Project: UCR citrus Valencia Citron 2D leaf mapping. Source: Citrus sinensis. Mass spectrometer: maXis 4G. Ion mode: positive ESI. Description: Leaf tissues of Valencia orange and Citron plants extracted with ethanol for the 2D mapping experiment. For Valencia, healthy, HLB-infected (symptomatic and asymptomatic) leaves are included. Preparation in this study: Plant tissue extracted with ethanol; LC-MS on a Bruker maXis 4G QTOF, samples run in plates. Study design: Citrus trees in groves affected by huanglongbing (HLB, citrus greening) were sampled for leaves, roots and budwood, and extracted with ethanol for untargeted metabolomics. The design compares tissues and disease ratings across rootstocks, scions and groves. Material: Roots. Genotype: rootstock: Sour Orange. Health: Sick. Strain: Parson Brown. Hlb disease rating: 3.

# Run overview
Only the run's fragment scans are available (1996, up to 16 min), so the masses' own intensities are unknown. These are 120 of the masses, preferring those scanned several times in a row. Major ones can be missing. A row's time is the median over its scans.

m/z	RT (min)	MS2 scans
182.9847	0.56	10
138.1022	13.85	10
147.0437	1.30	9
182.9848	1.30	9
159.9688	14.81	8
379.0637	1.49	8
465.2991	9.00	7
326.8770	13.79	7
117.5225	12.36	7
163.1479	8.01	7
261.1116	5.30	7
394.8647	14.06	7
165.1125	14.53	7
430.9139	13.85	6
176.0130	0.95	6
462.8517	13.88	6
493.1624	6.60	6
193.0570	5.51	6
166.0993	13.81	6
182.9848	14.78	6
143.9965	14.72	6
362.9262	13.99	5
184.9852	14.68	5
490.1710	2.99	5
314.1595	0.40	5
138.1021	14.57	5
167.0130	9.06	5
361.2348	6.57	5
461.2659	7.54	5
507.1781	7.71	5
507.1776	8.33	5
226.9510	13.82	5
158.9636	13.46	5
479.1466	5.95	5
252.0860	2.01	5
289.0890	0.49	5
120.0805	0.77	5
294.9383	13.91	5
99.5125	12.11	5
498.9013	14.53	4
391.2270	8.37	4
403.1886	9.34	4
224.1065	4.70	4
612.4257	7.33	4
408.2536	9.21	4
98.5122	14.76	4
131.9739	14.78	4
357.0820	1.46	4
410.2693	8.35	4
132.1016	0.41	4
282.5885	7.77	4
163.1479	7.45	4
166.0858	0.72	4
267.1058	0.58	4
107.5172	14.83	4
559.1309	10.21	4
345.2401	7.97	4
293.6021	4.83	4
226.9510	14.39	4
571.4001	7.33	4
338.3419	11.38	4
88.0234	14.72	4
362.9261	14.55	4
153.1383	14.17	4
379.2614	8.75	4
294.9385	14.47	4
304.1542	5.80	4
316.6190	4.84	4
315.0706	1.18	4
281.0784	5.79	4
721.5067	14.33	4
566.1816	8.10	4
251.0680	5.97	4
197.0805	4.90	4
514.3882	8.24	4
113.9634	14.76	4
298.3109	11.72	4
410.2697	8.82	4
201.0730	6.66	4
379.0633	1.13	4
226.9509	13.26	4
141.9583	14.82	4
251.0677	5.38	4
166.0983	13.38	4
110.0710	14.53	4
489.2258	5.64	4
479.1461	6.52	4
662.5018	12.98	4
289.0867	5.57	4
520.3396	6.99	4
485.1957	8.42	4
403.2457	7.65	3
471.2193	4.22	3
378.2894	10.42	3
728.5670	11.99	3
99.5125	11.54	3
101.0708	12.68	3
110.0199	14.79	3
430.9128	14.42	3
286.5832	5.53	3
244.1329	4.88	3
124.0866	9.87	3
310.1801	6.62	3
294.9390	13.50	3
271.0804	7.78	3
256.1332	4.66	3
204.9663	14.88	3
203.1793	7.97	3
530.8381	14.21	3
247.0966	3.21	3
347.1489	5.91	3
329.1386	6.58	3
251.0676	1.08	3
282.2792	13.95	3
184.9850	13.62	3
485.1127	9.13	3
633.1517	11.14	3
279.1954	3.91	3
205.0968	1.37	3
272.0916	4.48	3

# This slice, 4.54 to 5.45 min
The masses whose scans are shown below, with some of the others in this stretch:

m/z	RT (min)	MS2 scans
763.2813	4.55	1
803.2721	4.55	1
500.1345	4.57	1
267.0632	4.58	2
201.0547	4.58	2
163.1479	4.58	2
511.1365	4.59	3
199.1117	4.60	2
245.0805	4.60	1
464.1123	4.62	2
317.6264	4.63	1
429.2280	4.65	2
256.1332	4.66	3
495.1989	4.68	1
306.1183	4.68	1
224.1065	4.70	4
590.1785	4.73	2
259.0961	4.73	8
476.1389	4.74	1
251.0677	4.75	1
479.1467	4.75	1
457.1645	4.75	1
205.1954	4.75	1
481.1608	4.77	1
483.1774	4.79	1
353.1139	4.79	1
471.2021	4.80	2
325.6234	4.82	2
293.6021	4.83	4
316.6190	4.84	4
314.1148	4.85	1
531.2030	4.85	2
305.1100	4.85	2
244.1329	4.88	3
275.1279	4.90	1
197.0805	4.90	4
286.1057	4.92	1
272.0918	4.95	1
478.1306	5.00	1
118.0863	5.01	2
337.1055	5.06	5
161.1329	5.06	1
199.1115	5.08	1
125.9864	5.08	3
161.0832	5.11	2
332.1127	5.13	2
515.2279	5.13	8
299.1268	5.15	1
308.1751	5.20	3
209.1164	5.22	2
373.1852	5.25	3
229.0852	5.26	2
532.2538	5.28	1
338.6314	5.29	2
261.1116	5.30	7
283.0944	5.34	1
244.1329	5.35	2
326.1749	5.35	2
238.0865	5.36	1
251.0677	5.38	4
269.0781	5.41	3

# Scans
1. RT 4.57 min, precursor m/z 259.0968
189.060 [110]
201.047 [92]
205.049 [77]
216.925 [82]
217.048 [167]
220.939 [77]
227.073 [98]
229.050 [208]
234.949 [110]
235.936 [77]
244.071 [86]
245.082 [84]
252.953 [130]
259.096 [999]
Fragment formulas: 229.050 C13H9O4+, 217.048 C12H9O4+. Ion formula probably C15H15O4+.

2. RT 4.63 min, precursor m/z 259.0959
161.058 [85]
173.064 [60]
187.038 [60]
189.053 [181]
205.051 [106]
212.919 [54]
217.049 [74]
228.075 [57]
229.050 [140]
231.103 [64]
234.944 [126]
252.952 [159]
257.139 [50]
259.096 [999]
Precursor loses C3H6 to 217.049. Ion formula probably C15H15O4+.

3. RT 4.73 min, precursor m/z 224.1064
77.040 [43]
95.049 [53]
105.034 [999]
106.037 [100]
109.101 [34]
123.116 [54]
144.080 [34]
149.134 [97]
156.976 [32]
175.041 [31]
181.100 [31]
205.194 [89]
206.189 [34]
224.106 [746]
The ion is C15H14NO+. This scan alone may not settle the call. Confidence 0.98.

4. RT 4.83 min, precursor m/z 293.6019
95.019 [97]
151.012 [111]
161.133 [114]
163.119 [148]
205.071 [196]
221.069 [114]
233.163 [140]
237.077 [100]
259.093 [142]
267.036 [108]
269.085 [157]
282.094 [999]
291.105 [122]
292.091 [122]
Formula: undetermined. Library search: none.

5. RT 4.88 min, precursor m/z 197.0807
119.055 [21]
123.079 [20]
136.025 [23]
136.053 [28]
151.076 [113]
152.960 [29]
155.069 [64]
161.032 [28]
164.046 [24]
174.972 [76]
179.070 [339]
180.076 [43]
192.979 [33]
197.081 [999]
Precursor loses H2O to 179.070, C2H2O to 155.069, CH2O2 to 151.076. Likely formula C10H12O4 ([M+H]+, ion C10H13O4+). This scan alone may not settle the call. Confidence 0.87.
Chance of each structure for C10H12O4 [M+H]+: Xanthoxylin, COc1cc(O)c(C(C)=O)c(OC)c1 0.21; 2',6'-Dimethoxy-4'-hydroxyacetophenone, COc1cc(O)cc(OC)c1C(C)=O 0.05; Ebracteolata cpd B, COc1cc(O)c(C)c(O)c1C(C)=O 0.03; none of these 0.71

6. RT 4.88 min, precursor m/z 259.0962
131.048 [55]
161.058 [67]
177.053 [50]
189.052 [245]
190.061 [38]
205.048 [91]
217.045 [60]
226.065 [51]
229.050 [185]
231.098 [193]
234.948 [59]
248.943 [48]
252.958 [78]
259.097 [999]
Peaks explained: 229.050 C13H9O4+, 205.048 C11H9O4+. Ion formula probably C15H15O4+.

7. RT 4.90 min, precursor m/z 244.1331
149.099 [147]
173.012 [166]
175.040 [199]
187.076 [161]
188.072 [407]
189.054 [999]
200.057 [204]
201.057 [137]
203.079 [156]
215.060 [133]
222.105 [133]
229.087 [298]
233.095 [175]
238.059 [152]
Ion formula probably C15H18NO2+.

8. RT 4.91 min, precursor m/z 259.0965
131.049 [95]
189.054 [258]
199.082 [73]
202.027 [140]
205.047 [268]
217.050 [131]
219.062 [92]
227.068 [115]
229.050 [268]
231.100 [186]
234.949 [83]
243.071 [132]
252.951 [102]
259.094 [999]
Precursor loses CO to 231.100, C3H6 to 217.050. The ion is C15H15O4+.

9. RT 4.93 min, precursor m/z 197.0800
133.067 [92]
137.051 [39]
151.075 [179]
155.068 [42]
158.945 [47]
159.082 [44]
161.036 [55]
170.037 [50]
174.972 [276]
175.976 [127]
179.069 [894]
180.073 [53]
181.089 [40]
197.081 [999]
Precursor loses H2O to 179.069, CH2O2 to 151.075. Likely formula C10H12O4 ([M+H]+, ion C10H13O4+). This scan alone may not settle the call. Confidence 0.82.
Chance of each structure for C10H12O4 [M+H]+: Xanthoxylin, COc1cc(O)c(C(C)=O)c(OC)c1 0.21; COc1cc(O)c(C(C)=O)c(O)c1C 0.08; Ebracteolata cpd B, COc1cc(O)c(C)c(O)c1C(C)=O 0.08; none of these 0.63

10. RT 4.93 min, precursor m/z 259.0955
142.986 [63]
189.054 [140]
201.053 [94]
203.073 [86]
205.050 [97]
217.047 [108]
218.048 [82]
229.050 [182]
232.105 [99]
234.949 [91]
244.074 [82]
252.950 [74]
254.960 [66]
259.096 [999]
Precursor loses C3H6 to 217.047. Peaks explained: 229.050 C13H9O4+, 205.050 C11H9O4+, 201.053 C12H9O3+, 189.054 C11H9O3+. Ion formula probably C15H15O4+.

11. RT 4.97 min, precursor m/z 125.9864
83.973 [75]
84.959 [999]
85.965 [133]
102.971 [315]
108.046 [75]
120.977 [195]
Probably not a sample metabolite as such: calcium adduct ion, CaC3H4NO2+. Confidence 0.65.

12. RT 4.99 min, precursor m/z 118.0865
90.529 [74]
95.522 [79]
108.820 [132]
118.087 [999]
The ion is C5H12NO2+. This scan alone may not settle the call.

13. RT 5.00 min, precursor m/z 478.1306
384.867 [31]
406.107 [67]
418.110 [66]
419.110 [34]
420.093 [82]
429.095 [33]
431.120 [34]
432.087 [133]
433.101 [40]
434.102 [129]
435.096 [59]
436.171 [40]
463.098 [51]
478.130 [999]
Precursor loses C2H6O to 432.087, C2H4O2 to 418.110. Formula: undetermined. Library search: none.

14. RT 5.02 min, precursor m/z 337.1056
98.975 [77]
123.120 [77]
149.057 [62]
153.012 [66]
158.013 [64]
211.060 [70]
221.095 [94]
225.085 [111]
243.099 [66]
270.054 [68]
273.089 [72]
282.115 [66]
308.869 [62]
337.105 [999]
Precursor loses CH2O2 + H2O to 273.089. Ion formula probably C18H18NaO5+. Another ion of the same compound would help confirm this.

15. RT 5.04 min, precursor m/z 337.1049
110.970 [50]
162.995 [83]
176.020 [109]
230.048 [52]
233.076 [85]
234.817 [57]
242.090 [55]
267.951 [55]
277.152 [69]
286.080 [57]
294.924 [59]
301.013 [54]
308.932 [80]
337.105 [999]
Ion formula probably C18H18NaO5+. Another ion of the same compound would help confirm this.

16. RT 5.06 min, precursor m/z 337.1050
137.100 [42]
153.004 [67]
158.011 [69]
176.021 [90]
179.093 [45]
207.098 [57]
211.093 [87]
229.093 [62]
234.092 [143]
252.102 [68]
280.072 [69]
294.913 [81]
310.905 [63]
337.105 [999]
Ion formula probably C18H18NaO5+. Another ion of the same compound would help confirm this.

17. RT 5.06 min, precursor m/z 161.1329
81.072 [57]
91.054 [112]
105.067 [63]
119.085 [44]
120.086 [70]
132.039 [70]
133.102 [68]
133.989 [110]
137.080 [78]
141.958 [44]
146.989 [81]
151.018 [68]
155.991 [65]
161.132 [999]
Precursor loses C2H4 to 133.102, C3H6 to 119.085. The ion is C12H17+. This scan alone may not settle the call.

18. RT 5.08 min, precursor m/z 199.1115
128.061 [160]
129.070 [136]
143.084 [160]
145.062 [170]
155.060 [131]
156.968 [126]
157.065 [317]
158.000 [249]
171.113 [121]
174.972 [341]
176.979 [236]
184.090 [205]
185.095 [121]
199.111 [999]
Precursor loses C3H6 to 157.065. Peaks explained: 185.095 C13H13O+, 157.065 C11H9O+, 129.070 C10H9+. Ion formula probably C14H15O+.

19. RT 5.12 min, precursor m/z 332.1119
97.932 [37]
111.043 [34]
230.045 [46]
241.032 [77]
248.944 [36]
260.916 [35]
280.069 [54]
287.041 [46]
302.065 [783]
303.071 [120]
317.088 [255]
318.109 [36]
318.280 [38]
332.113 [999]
Fragment formulas: 302.065 C15H12NO6+, 230.045 C12H8NO4+. Likely formula C17H17NO6 ([M+H]+, ion C17H18NO6+). Confidence 0.84. Class: Quinolines and derivatives.
Chance of each structure for C17H17NO6 [M+H]+: Citibrasine, COc1c(OC)c(OC)c2c(c1O)c(=O)c1cccc(O)c1n2C 0.18; Atalafoline, COc1ccc2c(=O)c3c(O)c(OC)c(O)cc3n(C)c2c1OC 0.04; none of these 0.78

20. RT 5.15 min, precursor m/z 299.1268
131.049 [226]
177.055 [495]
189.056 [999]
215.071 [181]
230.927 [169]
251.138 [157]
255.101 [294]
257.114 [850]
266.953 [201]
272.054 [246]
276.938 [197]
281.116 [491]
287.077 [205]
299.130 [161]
Precursor loses H2O to 281.116. Fragments: 281.116 C18H17O3+, 255.101 C16H15O3+, 177.055 C10H9O3+, 131.049 C9H7O+. Ion formula probably C18H19O4+. Much of the strong signal is not assigned to this ion.

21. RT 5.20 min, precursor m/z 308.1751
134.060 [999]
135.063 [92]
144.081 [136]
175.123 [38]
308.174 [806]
Fragments: 144.081 C10H10N+, 134.060 C8H8NO+. [M+H]+ of C19H21N3O, probably Evodiamide, CNc1ccccc1C(=O)N(C)CCc1c[nH]c2ccccc12. Confidence 0.74.
Chance of each structure for C19H21N3O [M+H]+: Evodiamide, CNc1ccccc1C(=O)N(C)CCc1c[nH]c2ccccc12 0.74; none of these 0.26

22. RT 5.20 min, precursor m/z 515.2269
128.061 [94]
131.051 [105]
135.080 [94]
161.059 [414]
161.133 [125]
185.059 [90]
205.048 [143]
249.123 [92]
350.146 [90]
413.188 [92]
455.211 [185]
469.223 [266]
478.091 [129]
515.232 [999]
Precursor loses CH2O2 to 469.223. By mass alone: 161.133 C12H17+. Formula: undetermined. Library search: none.

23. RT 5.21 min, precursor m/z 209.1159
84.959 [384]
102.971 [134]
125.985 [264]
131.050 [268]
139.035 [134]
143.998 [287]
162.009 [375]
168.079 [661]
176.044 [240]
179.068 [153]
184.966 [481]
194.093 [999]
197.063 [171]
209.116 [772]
The ion is C12H17O3+. This scan alone may not settle the call. Much of the strong signal is not assigned to this ion.

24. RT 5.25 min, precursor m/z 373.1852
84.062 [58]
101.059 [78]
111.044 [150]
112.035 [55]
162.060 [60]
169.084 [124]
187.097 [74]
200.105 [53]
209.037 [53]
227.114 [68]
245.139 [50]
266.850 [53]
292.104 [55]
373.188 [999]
The ion is C18H29O8+. This scan alone may not settle the call.

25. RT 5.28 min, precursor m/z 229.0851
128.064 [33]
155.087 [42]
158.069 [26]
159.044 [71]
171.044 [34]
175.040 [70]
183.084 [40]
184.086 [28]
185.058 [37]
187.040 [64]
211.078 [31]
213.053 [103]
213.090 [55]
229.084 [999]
Assigned ions: 213.053 C13H9O3+, 175.040 C10H7O3+, 159.044 C10H7O2+. The ion is C14H13O3+.

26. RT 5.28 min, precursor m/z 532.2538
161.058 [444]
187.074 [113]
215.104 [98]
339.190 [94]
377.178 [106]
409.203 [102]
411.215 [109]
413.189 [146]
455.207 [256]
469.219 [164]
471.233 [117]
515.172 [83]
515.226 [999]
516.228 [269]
Precursor loses NH3 to 515.226. Fragments: 515.226 C28H35O9+, 469.219 C27H33O7+, 455.207 C26H31O7+. Ion formula probably C28H38NO9+. Confidence 0.54.
Chance of each structure for C28H34O9 [M+NH4]+: CC(=O)OC1CC2C(C)(C)OC3CC(=O)OCC32C2CCC3(C)C(c4ccoc4)OC(=O)C4OC43C12C 0.10; none of these 0.90

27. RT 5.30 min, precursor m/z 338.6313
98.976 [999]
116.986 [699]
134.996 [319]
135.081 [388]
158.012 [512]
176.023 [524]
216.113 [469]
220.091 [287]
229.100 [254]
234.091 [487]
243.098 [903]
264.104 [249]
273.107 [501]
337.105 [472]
By mass alone: 135.081 C9H11O+. Formula: undetermined. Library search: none.

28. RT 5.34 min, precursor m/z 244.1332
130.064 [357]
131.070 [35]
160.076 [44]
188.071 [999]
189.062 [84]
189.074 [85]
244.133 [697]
Precursor loses C4H8 to 188.071. Ion formula probably C15H18NO2+. This scan alone may not settle the call. Confidence 0.82.

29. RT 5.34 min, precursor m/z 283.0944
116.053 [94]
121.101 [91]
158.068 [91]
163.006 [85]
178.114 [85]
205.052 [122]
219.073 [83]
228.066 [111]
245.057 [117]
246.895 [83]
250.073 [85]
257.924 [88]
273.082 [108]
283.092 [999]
The ion is C15H16NaO4+. Another ion of the same compound would help confirm this.

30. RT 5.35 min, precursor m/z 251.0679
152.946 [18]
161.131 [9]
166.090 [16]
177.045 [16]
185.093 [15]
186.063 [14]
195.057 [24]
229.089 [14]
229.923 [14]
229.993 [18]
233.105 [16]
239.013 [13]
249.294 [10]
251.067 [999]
The ion is C14H12NaO3+. Another ion of the same compound would help confirm this.

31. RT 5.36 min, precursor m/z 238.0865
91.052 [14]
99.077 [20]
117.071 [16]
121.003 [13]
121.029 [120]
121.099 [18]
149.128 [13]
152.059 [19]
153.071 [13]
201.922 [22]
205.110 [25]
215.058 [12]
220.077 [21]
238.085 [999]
Precursor loses H2O to 220.077. Ion formula probably C15H12NO2+. This scan alone may not settle the call. Confidence 0.85.
Chance of each structure for C15H11NO2 [M+H]+: 3-Amino-2-phenyl-4H-chromen-4-one, Nc1c(-c2ccccc2)oc2ccccc2c1=O 0.22; none of these 0.78

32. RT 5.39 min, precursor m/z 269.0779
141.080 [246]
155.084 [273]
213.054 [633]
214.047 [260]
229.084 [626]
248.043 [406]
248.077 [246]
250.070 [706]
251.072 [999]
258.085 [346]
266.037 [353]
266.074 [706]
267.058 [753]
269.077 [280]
Ion formula probably C14H14NaO4+. This scan alone may not settle the call. Much of the strong signal is not assigned to this ion.

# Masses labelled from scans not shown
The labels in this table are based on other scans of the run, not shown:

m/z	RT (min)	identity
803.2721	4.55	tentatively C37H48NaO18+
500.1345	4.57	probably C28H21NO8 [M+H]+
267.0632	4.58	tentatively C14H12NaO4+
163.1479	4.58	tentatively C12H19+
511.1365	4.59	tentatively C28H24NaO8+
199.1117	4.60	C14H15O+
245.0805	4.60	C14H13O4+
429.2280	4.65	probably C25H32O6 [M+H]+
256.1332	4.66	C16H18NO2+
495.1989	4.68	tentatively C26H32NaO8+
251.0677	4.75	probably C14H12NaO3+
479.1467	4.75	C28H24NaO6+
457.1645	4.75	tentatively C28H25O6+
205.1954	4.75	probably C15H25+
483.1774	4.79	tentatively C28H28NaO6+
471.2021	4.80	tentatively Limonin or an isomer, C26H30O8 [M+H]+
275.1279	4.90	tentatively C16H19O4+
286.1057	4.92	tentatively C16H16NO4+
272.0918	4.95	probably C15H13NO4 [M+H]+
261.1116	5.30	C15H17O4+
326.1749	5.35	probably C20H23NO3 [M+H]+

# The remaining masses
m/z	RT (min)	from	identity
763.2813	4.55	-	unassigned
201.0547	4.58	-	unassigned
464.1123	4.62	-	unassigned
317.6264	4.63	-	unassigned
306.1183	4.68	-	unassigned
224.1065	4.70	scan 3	probably C15H14NO+
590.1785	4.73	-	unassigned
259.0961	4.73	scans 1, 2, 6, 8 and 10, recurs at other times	tentatively C15H15O4+ (perhaps background, or a peak's tail)
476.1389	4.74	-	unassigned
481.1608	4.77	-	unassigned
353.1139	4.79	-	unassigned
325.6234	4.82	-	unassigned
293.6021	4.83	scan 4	unassigned
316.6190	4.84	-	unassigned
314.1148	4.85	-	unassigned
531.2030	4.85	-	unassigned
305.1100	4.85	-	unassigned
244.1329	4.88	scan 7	tentatively C15H18NO2+
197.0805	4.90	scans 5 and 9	probably C10H12O4 [M+H]+
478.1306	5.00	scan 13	unassigned
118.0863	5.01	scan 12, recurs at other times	probably C5H12NO2+ (perhaps background, or a peak's tail)
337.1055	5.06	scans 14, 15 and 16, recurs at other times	tentatively C18H18NaO5+ (perhaps background, or a peak's tail)
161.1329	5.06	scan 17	probably C12H17+
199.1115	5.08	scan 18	tentatively C14H15O+
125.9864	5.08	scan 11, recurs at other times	probably a calcium adduct ion (perhaps background, or a peak's tail)
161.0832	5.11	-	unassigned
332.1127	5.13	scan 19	probably C17H17NO6 [M+H]+
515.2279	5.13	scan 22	unassigned
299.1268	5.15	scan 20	tentatively C18H19O4+ (the spectrum may be mixed)
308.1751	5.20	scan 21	likely Evodiamide, C19H21N3O [M+H]+
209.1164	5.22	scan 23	probably C12H17O3+ (the spectrum may be mixed)
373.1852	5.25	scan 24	probably C18H29O8+
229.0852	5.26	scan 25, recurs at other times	probably C14H13O3+ (perhaps background, or a peak's tail)
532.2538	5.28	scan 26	tentatively C28H38NO9+
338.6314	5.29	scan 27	unassigned
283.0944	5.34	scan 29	probably C15H16NaO4+
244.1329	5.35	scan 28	tentatively C15H18NO2+
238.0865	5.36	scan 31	tentatively C15H12NO2+
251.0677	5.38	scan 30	probably C14H12NaO3+
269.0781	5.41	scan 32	tentatively C14H14NaO4+ (the spectrum may be mixed)